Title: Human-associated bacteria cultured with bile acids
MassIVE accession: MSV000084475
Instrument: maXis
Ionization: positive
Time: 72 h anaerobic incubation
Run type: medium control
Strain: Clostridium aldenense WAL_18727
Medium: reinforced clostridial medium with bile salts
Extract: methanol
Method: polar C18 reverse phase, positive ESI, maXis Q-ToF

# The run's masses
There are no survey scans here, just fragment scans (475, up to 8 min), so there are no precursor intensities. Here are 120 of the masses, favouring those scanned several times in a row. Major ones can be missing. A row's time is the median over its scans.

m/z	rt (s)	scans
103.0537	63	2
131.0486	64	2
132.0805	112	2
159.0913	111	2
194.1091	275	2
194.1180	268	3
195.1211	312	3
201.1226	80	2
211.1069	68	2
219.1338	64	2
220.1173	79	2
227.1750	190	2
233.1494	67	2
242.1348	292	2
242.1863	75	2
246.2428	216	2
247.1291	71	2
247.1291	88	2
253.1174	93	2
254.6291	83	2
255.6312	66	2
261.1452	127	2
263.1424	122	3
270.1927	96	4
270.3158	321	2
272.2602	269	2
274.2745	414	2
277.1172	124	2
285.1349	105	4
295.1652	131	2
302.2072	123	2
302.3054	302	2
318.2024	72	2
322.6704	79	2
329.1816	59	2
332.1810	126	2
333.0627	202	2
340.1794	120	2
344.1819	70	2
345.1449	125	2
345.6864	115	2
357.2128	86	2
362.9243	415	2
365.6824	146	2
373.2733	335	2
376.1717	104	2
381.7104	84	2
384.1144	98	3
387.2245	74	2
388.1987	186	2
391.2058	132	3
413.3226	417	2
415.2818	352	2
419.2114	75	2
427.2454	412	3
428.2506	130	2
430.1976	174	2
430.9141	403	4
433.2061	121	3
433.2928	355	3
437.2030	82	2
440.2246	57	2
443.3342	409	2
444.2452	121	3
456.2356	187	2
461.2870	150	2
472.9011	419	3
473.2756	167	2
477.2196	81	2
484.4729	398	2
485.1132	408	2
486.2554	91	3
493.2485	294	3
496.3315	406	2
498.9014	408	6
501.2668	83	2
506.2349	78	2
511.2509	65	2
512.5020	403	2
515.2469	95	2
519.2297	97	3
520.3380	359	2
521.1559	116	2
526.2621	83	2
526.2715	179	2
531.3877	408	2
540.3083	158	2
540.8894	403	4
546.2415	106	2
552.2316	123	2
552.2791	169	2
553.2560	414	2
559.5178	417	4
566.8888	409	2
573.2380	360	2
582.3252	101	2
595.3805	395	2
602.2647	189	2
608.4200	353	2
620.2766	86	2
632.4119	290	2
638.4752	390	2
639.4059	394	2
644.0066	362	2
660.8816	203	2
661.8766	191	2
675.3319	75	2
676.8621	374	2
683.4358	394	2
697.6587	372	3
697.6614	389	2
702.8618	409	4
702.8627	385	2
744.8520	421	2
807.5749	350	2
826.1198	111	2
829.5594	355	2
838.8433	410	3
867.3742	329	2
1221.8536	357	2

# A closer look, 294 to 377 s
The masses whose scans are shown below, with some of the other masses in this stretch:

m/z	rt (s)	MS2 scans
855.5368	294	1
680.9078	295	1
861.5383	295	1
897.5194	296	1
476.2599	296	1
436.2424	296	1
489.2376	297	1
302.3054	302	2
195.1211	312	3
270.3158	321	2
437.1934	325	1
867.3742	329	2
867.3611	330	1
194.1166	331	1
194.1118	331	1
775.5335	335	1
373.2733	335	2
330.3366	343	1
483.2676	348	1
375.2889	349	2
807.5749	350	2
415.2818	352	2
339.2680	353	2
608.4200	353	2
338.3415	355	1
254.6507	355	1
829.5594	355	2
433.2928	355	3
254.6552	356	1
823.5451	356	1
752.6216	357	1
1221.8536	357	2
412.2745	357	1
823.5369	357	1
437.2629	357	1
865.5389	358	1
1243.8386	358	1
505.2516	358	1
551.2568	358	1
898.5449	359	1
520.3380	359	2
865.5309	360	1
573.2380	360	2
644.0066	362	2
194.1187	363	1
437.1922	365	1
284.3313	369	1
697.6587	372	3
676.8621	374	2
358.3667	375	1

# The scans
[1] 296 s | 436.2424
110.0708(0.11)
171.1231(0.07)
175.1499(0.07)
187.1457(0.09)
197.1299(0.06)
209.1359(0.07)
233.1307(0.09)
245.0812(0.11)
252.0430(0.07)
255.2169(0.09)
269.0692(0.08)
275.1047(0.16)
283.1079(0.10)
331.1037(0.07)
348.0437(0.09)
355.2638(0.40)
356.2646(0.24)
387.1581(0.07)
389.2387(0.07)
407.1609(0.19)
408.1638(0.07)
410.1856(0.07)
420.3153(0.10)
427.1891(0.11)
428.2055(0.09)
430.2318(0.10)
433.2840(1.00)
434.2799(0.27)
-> Low-mass fragments fit 110.0708 C5H8N3+. Formula: undetermined. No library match.

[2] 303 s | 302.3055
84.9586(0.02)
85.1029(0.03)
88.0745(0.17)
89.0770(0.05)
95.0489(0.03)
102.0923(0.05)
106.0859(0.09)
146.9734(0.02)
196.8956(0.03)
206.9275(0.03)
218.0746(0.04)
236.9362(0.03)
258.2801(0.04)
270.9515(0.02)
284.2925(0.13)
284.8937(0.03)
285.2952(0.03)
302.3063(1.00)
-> The ion is C18H40NO2+.

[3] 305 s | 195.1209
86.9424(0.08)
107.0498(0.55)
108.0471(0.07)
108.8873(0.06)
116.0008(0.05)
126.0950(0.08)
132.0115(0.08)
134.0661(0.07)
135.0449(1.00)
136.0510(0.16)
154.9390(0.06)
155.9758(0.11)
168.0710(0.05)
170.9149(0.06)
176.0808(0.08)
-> The ion is C11H16NO2+. The selected precursor is its M+1 isotope peak.

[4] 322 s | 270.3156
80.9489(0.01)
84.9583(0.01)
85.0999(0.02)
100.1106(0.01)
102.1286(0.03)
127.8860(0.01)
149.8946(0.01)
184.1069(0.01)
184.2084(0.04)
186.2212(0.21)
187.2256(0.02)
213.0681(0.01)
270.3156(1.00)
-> The ion is C18H40N+. A better scan would help confirm this.

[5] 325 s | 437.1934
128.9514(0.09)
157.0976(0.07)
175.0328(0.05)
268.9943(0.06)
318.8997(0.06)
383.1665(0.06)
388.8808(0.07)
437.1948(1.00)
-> Best ion formula, uncertain: C24H30NaO6+. A better scan would help confirm this.

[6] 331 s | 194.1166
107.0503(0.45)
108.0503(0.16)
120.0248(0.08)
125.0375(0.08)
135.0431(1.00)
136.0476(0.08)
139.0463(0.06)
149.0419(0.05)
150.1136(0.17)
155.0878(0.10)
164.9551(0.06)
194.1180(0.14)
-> Precursor loses C3H9N to 135.0431. Best ion formula, uncertain: C11H16NO2+. A better scan would help confirm this.
Possible structures (probability): 0.11 (4-carboxyphenyl)methyl-trimethylazanium, C[N+](C)(C)Cc1ccc(C(=O)O)cc1 as [M]+; 0.03 2-phenyl-2-(trimethylazaniumyl)acetate, C[N+](C)(C)C(C(=O)[O-])c1ccccc1 as [M+H]+; 0.03 C[N+](C)(C)CC(=O)c1ccc(O)cc1 as [M]+ (in silico); 0.83 none of these

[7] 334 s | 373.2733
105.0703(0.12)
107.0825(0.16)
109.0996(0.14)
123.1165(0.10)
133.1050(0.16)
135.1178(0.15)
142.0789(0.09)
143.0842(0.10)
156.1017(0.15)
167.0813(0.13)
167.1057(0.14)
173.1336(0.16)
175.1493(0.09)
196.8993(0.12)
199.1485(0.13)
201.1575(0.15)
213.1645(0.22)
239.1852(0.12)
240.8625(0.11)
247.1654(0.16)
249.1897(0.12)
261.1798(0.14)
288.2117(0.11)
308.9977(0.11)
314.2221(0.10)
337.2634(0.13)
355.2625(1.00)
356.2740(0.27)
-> Precursor loses H2O to 355.2625. The ion is C24H37O3+.

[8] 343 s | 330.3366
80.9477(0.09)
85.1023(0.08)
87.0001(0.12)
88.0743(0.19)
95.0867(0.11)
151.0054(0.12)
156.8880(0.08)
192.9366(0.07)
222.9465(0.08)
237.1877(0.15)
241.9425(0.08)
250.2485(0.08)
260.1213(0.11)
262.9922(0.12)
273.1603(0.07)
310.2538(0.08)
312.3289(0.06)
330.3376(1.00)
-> Best ion formula, uncertain: C20H44NO2+.

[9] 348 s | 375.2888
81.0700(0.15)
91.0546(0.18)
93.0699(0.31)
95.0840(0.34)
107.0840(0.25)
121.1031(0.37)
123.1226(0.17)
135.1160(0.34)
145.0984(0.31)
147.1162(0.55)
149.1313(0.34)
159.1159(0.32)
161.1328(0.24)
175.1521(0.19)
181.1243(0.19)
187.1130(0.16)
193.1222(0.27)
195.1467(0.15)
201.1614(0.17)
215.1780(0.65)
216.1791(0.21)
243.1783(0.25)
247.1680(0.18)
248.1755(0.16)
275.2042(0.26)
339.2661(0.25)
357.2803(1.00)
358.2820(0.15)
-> Precursor loses 2 H2O to 339.2661. The ion is C24H39O3+.

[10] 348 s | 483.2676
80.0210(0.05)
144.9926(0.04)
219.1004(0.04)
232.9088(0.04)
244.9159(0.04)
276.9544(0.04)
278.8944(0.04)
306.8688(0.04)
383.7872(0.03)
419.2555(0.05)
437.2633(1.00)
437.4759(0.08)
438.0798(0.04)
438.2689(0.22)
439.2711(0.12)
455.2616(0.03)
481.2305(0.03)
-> Precursor loses CH2O2 to 437.2633. Tentative formulas, best first: C28H39N2O3S+, score 0.51. If right, neutral C28H38N2O3S, [M+H]+. Under C28H39N2O3S+: assigned product ions: 437.2633 C27H37N2OS+, 419.2555 C28H35O3+. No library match.

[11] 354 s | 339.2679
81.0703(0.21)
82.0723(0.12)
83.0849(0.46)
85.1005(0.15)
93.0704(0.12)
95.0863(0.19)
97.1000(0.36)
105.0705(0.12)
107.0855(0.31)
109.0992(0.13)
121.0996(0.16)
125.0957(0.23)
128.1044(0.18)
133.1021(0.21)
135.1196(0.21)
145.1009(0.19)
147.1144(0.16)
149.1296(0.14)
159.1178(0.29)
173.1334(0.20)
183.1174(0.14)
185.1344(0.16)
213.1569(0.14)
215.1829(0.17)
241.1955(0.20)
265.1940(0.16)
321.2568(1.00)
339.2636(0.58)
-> Precursor loses H2O to 321.2568. Low-mass fragments fit 173.1334 C13H17+, 107.0855 C8H11+, 95.0863 C7H11+, 83.0849 C6H11+, 81.0703 C6H9+. Formula: undetermined. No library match.

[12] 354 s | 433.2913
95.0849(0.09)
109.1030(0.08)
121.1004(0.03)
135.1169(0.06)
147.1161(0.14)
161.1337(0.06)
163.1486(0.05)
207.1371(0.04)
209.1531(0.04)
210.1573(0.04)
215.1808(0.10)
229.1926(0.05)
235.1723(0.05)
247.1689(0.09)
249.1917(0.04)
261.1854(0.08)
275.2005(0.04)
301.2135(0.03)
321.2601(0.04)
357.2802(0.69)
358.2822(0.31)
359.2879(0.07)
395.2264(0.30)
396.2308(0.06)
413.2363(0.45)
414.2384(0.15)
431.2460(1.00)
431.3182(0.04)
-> The ion is C24H42NaO5+. Another ion of the same compound would help confirm this. Some main peaks are unassigned, so the spectrum may be mixed.

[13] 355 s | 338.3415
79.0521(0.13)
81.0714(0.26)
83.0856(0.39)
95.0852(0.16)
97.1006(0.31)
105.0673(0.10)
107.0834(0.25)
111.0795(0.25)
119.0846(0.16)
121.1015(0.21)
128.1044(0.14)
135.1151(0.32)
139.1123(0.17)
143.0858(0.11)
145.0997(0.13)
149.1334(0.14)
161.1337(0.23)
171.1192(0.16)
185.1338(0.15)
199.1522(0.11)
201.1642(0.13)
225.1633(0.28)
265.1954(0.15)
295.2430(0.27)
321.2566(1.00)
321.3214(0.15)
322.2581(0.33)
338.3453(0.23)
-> Best ion formula, uncertain: C22H44NO+. Some main peaks are unassigned, so the spectrum may be mixed.

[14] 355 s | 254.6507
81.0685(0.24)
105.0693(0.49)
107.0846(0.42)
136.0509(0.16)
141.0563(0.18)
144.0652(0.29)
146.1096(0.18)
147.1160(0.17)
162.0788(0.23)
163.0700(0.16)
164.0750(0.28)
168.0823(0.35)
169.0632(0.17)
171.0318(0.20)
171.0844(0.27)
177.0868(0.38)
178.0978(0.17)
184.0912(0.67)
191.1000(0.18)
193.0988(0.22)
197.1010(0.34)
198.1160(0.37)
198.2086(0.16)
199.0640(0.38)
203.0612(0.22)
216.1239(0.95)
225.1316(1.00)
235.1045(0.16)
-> Formula: undetermined. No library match.

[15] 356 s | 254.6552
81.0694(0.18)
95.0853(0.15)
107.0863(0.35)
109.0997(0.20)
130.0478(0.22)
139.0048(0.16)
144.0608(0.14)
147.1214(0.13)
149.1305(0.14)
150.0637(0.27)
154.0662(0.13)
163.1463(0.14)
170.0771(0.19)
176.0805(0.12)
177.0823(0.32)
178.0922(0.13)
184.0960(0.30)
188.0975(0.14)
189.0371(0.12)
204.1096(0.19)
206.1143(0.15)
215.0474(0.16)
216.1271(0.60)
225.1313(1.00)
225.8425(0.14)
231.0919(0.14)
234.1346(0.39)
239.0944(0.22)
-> Formula: undetermined. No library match.

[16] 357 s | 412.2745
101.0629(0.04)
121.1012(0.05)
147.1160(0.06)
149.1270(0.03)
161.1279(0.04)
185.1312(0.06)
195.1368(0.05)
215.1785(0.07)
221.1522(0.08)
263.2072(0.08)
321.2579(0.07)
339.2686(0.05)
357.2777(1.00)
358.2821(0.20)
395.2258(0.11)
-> Low-mass fragments fit 147.1160 C11H15+, 121.1012 C9H13+. Formula: undetermined. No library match.

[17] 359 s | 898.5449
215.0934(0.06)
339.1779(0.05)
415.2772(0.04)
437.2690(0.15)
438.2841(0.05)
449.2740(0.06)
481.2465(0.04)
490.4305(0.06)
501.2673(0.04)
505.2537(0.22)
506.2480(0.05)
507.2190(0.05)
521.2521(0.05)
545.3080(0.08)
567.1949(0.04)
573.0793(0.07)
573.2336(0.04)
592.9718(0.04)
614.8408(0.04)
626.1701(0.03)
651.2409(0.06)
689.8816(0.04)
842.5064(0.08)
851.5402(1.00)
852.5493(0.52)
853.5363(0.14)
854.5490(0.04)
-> Best ion formula, uncertain: C45H82NNaO13P+. Another ion of the same compound would help confirm this.

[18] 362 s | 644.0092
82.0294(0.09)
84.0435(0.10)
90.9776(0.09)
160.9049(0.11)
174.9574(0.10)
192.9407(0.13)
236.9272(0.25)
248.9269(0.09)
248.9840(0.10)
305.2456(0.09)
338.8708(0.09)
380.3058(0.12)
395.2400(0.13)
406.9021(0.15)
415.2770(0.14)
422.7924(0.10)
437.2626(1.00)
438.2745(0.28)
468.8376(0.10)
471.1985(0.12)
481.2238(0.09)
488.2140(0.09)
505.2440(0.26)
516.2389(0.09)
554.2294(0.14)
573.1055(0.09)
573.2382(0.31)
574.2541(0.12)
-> Low-mass fragments fit 84.0435 C4H6NO+, 82.0294 C4H4NO+. Formula: undetermined. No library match.

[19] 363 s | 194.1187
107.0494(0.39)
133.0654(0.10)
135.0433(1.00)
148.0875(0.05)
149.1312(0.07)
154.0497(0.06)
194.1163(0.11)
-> Best ion formula, uncertain: C11H16NO2+. A better scan would help confirm this.
Possible structures for C11H16NO2 [M]+ (probability): 0.19 (4-carboxyphenyl)methyl-trimethylazanium, C[N+](C)(C)Cc1ccc(C(=O)O)cc1; 0.81 none of these

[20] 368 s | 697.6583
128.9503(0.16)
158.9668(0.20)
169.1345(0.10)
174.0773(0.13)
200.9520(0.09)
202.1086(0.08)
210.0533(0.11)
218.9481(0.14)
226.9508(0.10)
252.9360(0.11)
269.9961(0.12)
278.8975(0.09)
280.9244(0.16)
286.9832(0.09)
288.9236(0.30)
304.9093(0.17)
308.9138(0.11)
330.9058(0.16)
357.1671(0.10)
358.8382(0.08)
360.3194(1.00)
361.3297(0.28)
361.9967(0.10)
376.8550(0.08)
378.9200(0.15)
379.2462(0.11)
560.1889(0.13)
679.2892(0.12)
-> The ion is C44H86N2NaO2+. A better scan would help confirm this. Some main peaks are unassigned, so the spectrum may be mixed.

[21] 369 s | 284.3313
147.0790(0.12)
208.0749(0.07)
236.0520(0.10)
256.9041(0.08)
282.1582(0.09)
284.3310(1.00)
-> Best ion formula, uncertain: C19H42N+.

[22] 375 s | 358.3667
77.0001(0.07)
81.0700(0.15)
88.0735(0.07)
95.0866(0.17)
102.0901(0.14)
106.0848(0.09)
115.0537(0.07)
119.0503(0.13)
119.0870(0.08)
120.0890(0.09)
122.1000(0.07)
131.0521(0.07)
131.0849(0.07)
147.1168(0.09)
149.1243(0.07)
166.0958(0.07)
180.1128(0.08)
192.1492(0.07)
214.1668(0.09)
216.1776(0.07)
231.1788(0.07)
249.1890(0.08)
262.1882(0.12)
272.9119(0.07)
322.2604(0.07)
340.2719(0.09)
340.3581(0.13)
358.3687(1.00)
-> The ion is C22H48NO2+. A better scan would help confirm this.

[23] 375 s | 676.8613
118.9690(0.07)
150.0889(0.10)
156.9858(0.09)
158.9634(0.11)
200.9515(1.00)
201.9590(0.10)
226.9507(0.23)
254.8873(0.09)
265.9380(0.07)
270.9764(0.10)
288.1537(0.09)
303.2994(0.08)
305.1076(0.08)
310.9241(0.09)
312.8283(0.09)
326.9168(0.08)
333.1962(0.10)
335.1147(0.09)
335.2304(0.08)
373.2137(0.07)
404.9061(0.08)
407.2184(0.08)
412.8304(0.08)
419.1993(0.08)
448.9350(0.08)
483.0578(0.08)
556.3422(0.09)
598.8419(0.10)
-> Reads as inorganic or metal-containing ion.

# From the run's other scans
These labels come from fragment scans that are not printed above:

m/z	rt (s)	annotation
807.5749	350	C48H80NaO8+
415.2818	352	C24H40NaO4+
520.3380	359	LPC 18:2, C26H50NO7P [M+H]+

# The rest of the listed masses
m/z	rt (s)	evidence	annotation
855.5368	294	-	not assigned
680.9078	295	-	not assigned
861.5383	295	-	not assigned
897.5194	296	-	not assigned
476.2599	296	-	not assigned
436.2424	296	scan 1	not assigned
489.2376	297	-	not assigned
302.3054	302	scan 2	probably C18H40NO2+
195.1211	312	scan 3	perhaps an isotope peak of C11H16NO2+
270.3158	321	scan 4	probably C18H40N+
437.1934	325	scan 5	tentatively C24H30NaO6+
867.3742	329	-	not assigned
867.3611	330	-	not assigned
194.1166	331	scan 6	tentatively C11H16NO2+
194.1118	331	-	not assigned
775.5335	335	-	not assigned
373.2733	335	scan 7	probably C24H37O3+
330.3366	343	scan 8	tentatively C20H44NO2+
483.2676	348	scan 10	not assigned
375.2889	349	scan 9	probably C24H39O3+
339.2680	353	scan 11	not assigned
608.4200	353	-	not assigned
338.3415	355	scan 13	tentatively C22H44NO+ (the spectrum may be mixed)
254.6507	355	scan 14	not assigned
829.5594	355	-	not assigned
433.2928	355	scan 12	probably C24H42NaO5+ (the spectrum may be mixed)
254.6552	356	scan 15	not assigned
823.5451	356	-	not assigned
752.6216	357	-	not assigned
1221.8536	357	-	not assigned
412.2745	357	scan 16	not assigned
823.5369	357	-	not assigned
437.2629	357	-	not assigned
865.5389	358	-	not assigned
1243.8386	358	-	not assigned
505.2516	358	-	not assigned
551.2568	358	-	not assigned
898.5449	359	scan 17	tentatively C45H82NNaO13P+
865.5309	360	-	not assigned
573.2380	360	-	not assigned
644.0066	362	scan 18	not assigned
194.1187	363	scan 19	tentatively C11H16NO2+
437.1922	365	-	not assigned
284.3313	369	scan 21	tentatively C19H42N+
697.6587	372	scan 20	probably C44H86N2NaO2+ (the spectrum may be mixed)
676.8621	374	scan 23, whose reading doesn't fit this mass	not assigned
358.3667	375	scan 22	probably C22H48NO2+